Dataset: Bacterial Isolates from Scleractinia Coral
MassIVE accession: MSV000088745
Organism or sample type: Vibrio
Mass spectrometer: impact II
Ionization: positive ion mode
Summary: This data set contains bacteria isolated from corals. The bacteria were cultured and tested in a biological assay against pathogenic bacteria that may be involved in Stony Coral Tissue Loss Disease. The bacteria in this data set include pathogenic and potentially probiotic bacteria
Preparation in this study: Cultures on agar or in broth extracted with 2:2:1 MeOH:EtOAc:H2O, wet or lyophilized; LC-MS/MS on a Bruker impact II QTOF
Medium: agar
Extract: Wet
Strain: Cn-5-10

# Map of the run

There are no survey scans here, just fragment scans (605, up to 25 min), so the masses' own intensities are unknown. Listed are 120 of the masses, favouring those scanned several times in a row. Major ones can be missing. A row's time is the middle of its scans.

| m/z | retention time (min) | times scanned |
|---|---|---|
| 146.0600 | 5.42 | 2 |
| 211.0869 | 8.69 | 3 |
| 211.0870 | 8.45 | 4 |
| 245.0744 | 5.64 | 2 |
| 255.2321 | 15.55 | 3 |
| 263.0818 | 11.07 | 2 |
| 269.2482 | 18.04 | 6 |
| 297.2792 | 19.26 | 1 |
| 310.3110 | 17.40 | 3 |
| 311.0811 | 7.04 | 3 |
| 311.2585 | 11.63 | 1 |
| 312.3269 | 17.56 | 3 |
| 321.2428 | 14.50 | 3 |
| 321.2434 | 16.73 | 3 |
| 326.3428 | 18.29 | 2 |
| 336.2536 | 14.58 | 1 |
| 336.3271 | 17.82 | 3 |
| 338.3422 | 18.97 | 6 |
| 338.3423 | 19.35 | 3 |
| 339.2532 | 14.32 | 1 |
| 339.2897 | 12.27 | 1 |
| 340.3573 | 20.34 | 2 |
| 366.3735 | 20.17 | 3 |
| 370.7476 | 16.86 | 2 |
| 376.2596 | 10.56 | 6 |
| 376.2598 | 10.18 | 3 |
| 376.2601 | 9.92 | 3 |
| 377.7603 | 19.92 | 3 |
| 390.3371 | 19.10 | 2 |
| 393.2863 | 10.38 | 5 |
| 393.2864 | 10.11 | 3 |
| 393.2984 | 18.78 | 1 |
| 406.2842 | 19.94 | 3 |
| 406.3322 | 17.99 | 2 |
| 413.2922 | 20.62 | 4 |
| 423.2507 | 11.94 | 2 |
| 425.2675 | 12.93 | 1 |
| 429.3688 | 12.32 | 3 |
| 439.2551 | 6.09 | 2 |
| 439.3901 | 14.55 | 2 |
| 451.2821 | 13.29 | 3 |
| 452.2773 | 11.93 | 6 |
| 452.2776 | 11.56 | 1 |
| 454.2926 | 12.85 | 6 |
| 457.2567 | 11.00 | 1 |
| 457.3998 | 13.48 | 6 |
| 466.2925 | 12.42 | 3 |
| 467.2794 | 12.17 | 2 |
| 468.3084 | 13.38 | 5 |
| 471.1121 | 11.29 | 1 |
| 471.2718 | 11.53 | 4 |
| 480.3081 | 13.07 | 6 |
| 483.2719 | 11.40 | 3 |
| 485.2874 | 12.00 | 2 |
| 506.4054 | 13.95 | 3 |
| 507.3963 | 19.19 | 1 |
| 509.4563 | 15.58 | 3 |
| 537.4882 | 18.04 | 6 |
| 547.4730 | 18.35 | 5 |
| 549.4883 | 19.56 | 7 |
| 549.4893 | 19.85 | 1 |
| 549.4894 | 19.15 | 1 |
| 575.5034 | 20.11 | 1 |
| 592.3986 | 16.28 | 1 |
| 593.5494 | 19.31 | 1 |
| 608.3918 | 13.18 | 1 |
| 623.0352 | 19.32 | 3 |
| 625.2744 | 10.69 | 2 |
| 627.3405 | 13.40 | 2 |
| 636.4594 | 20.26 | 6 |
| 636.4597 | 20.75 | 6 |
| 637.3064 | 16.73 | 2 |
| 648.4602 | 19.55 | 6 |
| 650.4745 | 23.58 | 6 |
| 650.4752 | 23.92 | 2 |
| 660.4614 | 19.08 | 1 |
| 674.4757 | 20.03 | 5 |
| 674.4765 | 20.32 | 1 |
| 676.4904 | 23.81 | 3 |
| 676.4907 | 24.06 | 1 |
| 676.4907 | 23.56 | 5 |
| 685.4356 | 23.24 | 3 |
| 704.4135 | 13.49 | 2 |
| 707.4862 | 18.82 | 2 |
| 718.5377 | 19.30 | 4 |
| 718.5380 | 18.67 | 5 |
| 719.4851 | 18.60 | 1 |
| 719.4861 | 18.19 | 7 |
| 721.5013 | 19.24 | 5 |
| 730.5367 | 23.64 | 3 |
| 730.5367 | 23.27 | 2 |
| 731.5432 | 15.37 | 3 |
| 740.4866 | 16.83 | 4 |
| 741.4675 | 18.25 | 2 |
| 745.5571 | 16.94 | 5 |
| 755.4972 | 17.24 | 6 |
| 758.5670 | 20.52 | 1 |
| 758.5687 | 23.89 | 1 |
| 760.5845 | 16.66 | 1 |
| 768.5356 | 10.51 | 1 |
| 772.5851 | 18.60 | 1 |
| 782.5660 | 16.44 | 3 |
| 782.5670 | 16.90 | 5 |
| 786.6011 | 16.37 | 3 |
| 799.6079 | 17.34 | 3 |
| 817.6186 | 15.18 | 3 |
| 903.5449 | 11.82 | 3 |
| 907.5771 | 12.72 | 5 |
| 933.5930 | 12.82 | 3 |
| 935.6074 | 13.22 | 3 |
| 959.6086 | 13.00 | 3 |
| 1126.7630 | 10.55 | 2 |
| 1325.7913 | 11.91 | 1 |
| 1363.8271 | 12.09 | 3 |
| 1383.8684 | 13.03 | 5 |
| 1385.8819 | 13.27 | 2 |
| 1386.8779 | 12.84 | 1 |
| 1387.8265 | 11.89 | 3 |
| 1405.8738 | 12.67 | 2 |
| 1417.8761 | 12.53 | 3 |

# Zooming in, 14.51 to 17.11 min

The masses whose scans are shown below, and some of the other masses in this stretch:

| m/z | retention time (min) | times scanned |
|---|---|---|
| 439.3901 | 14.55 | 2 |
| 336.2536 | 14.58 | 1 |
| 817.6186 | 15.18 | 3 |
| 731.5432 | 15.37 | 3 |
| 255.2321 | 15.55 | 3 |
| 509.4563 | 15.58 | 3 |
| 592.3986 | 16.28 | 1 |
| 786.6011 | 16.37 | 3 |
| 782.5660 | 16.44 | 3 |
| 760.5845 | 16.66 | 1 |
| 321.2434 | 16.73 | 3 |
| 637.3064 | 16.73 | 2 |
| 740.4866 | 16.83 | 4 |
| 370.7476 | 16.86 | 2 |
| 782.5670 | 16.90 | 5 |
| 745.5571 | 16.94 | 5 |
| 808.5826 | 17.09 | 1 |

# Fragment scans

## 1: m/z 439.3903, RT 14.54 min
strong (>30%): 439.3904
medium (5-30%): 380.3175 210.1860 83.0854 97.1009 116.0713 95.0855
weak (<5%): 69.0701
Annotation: Ion formula probably C26H51N2O3+. Confidence 0.66.
Annotated peaks: 439.3904 = precursor; 380.3175 = C23H42NO3+; 210.1860 = C13H24NO+; 116.0713 = C5H10NO2+; 97.1009 = C7H13+; 95.0855 = C7H11+; 83.0854 = C6H11+; 69.0701 = C5H9+

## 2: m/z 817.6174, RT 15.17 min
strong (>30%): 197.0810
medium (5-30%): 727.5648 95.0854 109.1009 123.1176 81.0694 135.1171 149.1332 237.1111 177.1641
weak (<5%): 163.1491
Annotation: Small ions: 149.1332 C11H17+, 135.1171 C10H15+, 123.1176 C9H15+, 109.1009 C8H13+, 95.0854 C7H11+, 81.0694 C6H9+.

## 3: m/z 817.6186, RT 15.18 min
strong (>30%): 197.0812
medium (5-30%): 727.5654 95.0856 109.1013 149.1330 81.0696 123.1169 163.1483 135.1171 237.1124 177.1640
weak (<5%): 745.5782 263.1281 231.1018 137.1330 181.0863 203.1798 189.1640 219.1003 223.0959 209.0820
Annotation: Small ions: 163.1483 C12H19+, 149.1330 C11H17+, 135.1171 C10H15+, 123.1169 C9H15+, 109.1013 C8H13+, 95.0856 C7H11+, 81.0696 C6H9+.

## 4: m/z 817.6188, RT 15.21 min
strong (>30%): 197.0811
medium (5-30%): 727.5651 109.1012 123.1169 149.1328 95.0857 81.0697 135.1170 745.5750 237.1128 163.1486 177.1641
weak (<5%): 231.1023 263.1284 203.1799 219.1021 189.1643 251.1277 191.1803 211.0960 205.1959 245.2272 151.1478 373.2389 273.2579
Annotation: Small ions: 163.1486 C12H19+, 149.1328 C11H17+, 135.1170 C10H15+, 123.1169 C9H15+, 109.1012 C8H13+, 95.0857 C7H11+, 81.0697 C6H9+.

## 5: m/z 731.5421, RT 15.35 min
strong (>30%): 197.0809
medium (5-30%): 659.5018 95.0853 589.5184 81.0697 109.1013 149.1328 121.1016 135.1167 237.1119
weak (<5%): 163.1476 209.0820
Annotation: Ion formula probably C40H77NO8P+. What was isolated is the M+1 isotope of that ion. Confidence 0.61.

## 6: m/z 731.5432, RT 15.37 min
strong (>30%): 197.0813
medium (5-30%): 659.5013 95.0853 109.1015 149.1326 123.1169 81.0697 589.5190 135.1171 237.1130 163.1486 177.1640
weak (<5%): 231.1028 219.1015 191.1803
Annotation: Small ions: 163.1486 C12H19+, 149.1326 C11H17+, 135.1171 C10H15+, 123.1169 C9H15+, 109.1015 C8H13+, 95.0853 C7H11+, 81.0697 C6H9+. Candidate ion formulas, none certain: C44H75O8+ 0.31.

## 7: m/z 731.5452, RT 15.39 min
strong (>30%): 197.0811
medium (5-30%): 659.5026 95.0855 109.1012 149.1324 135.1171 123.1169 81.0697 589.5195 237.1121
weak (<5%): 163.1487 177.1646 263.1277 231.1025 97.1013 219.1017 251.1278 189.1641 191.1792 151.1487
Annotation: Candidate ion formulas, none certain: C44H75O8+ 0.68. Top candidate: [M+H]+ of C44H74O8. If C44H75O8+: assigned ions: 659.5026 C44H67O4+, 589.5195 C38H69O4+, 263.1277 C15H19O4+, 237.1121 C13H17O4+, 231.1025 C14H15O3+, 197.0811 C10H13O4+, 177.1646 C13H21+, 163.1487 C12H19+, 149.1324 C11H17+, 135.1171 C10H15+, 123.1169 C9H15+, 109.1012 C8H13+, 95.0855 C7H11+, 81.0697 C6H9+.

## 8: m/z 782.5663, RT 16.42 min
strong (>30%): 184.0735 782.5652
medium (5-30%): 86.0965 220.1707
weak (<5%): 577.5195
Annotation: Ion C44H81NO8P+, likely [M+H]+ of C44H80NO8P; structure open. Confidence 0.82. Likely class: Glycerophospholipids.
Annotated peaks: 782.5652 = precursor; 577.5195 = C37H69O4+; 220.1707 = C14H22NO+; 184.0735 = C5H15NO4P+; 86.0965 = C5H12N+

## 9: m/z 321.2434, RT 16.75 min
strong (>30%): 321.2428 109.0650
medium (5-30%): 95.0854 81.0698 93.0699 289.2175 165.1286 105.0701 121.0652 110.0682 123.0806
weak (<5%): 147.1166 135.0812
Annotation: Ion C20H33O3+, likely [M+H]+ of C20H32O3; structure open. Confidence 0.82.
Annotated peaks: 321.2428 = precursor; 289.2175 = C19H29O2+; 147.1166 = C11H15+; 135.0812 = C9H11O+; 123.0806 = C8H11O+; 121.0652 = C8H9O+; 109.0650 = C7H9O+; 105.0701 = C8H9+; 95.0854 = C7H11+; 93.0699 = C7H9+; 81.0698 = C6H9+

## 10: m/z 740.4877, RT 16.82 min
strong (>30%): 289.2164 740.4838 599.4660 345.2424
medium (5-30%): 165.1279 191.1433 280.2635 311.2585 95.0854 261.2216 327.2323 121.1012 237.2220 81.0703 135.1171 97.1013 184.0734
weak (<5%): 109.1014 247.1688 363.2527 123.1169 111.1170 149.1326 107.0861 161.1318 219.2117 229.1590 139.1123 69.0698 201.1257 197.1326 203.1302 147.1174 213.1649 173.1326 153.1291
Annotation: Ion formula probably C40H71NO9P+. Confidence 0.61.
Annotated peaks: 740.4838 = precursor; 363.2527 = C22H35O4+; 345.2424 = C22H33O3+; 327.2323 = C22H31O2+; 311.2585 = C19H35O3+; 289.2164 = C19H29O2+; 280.2635 = C18H34NO+; 261.2216 = C18H29O+; 247.1688 = C16H23O2+; 237.2220 = C16H29O+; 191.1433 = C13H19O+; 184.0734 = C5H15NO4P+; 165.1279 = C11H17O+; 135.1171 = C10H15+; 121.1012 = C9H13+; 109.1014 = C8H13+; 97.1013 = C7H13+; 95.0854 = C7H11+; 81.0703 = C6H9+

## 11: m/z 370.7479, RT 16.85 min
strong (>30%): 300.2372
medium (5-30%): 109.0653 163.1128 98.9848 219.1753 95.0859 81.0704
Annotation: Small ions: 163.1128 C11H15O+, 109.0653 C7H9O+, 95.0859 C7H11+, 81.0704 C6H9+.

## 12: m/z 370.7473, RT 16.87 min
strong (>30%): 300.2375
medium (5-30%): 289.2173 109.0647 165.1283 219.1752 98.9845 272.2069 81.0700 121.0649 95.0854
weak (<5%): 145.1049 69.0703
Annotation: Small ions: 165.1283 C11H17O+, 95.0854 C7H11+, 81.0700 C6H9+.

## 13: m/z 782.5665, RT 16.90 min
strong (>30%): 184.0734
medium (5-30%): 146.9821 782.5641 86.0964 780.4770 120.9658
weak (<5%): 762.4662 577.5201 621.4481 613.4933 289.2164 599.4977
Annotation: Ion formula probably C42H82NNaO8P+. Confidence 0.64.
Annotated peaks: 782.5641 = precursor; 146.9821 = C2H5NaO4P+; 86.0964 = C5H12N+

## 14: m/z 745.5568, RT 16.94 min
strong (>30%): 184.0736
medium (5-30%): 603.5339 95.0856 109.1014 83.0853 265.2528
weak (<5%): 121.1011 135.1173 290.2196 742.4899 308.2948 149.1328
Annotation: Ion formula probably C41H79NO8P+. What was isolated is the M+1 isotope of that ion. Confidence 0.67.

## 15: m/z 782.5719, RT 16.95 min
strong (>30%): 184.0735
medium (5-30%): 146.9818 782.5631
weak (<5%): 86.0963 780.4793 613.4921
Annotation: Ion C44H81NO8P+, likely [M+H]+ of C44H80NO8P; structure open. Confidence 0.82.
Annotated peaks: 782.5631 = precursor; 184.0735 = C5H15NO4P+; 86.0963 = C5H12N+

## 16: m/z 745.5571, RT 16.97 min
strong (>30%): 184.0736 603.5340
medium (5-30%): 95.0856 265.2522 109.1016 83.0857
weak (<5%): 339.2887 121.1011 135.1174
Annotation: Ion formula probably C41H79NO8P+. What was isolated is the M+1 isotope of that ion. Confidence 0.82.

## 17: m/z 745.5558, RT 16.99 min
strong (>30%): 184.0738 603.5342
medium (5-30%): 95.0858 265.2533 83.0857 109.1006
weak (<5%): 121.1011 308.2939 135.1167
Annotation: Ion formula probably C41H79NO8P+. What was isolated is the M+1 isotope of that ion. Confidence 0.68.

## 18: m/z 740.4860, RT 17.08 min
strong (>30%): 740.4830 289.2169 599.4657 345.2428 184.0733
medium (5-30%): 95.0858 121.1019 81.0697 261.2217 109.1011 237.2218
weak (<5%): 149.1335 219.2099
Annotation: Ion formula probably C40H71NO9P+. Confidence 0.61.
Annotated peaks: 740.4830 = precursor; 345.2428 = C22H33O3+; 289.2169 = C19H29O2+; 261.2217 = C18H29O+; 237.2218 = C16H29O+; 219.2099 = C16H27+; 184.0733 = C5H15NO4P+; 149.1335 = C11H17+; 121.1019 = C9H13+; 109.1011 = C8H13+; 95.0858 = C7H11+; 81.0697 = C6H9+

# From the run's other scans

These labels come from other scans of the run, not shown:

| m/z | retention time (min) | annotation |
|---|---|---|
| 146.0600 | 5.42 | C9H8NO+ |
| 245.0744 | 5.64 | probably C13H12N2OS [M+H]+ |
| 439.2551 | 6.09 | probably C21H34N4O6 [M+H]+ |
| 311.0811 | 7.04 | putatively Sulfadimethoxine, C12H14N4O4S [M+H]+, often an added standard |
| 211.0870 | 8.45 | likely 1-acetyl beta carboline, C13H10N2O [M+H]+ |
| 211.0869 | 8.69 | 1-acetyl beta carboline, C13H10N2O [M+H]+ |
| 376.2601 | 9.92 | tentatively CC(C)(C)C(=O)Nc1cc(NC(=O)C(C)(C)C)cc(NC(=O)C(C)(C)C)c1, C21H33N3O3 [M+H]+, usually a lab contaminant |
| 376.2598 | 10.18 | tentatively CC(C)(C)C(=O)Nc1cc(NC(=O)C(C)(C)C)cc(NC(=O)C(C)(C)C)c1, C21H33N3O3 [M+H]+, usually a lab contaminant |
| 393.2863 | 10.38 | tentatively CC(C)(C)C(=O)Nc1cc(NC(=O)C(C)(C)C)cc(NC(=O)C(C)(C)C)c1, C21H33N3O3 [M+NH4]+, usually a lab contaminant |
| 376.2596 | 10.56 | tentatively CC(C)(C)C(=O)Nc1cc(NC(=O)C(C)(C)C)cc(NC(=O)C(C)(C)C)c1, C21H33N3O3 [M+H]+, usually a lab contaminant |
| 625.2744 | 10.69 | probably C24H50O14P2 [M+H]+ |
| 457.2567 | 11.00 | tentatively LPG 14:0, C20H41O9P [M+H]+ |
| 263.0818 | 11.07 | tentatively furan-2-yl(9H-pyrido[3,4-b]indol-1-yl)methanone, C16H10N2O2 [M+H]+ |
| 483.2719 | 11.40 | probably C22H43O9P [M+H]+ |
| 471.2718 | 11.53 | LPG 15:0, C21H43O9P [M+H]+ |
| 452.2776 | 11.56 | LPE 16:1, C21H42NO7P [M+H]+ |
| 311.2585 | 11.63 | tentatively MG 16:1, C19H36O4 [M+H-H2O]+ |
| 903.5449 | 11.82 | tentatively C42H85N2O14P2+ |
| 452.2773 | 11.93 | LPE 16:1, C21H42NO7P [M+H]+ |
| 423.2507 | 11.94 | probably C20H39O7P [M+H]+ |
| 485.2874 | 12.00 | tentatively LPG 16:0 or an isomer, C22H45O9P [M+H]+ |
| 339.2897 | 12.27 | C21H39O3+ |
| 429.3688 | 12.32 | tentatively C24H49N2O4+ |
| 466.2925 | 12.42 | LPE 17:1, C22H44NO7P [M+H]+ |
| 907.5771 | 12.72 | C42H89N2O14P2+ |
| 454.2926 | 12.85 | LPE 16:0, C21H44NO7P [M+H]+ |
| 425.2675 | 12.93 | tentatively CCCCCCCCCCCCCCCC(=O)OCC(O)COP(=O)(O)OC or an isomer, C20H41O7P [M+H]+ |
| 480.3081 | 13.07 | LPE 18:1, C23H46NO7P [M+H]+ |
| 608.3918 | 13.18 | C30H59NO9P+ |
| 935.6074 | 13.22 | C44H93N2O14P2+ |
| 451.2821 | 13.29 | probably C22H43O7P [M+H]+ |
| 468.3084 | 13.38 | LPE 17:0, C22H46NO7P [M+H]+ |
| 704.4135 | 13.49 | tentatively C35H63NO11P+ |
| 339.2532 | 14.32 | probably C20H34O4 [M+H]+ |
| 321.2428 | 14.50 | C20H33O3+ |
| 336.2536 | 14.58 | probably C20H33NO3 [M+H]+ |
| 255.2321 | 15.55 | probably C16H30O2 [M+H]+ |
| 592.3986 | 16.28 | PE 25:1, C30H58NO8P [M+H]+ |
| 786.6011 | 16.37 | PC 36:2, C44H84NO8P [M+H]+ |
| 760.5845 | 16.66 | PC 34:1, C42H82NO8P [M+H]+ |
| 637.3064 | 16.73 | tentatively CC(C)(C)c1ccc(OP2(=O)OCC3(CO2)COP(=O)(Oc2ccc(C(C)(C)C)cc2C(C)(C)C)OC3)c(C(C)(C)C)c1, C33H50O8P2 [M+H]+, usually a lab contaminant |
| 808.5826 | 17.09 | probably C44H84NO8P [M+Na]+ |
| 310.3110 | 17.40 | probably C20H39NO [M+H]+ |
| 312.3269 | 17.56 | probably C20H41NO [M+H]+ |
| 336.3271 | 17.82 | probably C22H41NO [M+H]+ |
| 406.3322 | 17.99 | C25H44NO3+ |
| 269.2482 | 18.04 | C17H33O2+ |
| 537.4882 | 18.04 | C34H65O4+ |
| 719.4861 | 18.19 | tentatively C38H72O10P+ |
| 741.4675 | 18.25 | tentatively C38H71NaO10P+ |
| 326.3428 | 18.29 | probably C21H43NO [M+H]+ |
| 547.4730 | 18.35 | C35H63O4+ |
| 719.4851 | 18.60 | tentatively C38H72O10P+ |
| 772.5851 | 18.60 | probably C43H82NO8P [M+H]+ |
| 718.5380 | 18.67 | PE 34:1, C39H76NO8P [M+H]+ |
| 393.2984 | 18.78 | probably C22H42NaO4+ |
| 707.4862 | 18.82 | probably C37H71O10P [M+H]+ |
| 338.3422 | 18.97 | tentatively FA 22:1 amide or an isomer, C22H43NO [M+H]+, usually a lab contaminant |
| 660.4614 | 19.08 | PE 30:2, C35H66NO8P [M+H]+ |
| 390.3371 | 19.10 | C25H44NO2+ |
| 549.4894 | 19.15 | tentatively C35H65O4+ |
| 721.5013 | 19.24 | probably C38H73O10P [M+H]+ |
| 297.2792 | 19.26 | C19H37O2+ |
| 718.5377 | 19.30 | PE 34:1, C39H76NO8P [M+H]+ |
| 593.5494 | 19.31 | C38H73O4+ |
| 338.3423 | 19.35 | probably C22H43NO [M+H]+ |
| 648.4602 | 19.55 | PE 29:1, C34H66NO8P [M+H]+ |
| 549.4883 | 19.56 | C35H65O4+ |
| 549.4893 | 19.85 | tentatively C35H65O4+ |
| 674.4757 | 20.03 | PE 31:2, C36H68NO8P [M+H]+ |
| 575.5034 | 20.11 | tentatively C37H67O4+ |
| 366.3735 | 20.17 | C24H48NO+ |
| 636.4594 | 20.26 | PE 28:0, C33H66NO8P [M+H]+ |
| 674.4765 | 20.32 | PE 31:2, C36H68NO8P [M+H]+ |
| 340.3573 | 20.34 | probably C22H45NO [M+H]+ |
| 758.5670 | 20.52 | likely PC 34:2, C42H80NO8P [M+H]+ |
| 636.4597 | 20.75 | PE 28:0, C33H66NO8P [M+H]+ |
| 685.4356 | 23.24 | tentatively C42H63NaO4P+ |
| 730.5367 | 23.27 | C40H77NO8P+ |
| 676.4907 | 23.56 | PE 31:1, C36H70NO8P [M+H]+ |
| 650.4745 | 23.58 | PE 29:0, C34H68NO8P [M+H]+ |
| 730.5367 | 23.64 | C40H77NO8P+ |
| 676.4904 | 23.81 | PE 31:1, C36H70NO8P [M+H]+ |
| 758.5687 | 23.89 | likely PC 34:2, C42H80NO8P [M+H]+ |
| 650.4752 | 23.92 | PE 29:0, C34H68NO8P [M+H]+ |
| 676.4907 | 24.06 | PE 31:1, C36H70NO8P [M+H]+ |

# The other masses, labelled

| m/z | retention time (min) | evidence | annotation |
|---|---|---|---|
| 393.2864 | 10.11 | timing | probably [M+NH4]+ of the molecule that gives 376.2598 (C21H33N3O3), usually a lab contaminant |
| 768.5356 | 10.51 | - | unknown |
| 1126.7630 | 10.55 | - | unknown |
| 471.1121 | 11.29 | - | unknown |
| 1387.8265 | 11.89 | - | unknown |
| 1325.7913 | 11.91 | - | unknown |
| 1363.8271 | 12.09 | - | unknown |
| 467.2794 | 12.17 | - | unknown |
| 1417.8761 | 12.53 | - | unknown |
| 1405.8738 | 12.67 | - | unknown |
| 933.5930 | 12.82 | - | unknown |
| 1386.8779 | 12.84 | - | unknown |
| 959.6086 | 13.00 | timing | probably [2M+H]+ of the molecule that gives 480.3081 (LPE 18:1) |
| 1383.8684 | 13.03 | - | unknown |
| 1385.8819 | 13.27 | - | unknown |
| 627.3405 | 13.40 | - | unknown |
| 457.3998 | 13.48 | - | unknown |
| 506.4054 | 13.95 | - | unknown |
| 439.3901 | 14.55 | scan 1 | tentatively C26H51N2O3+ |
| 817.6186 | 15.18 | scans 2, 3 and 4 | unknown |
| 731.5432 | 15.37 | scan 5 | perhaps an isotope peak of C40H77NO8P+ |
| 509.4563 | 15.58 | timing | probably [2M+H]+ of the molecule that gives 255.2321 (C16H30O2) |
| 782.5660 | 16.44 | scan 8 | probably C44H80NO8P [M+H]+ |
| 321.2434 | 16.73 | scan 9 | probably C20H32O3 [M+H]+ |
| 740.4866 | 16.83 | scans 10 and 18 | tentatively C40H71NO9P+ |
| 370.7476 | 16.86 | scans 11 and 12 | unknown |
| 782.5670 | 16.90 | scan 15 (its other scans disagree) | probably C44H80NO8P [M+H]+ |
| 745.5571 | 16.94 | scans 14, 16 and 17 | perhaps an isotope peak of C41H79NO8P+ |
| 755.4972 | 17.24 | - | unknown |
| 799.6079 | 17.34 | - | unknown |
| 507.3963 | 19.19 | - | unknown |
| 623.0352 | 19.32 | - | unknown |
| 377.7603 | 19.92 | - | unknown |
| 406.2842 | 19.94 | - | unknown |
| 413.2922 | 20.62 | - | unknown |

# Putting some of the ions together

- At 10.18 min, 2 masses probably come from one molecule, tentatively CC(C)(C)C(=O)Nc1cc(NC(=O)C(C)(C)C)cc(NC(=O)C(C)(C)C)c1 (C21H33N3O3), usually a lab contaminant: 376.2598 [M+H]+ and 393.2864 [M+NH4]+.
- At 13.07 min, 2 masses probably come from one molecule, LPE 18:1 (C23H46NO7P): 480.3081 [M+H]+ and 959.6086 [2M+H]+.
- At 15.55 min, 2 masses probably come from one molecule, C16H30O2: 255.2321 [M+H]+ and 509.4563 [2M+H]+.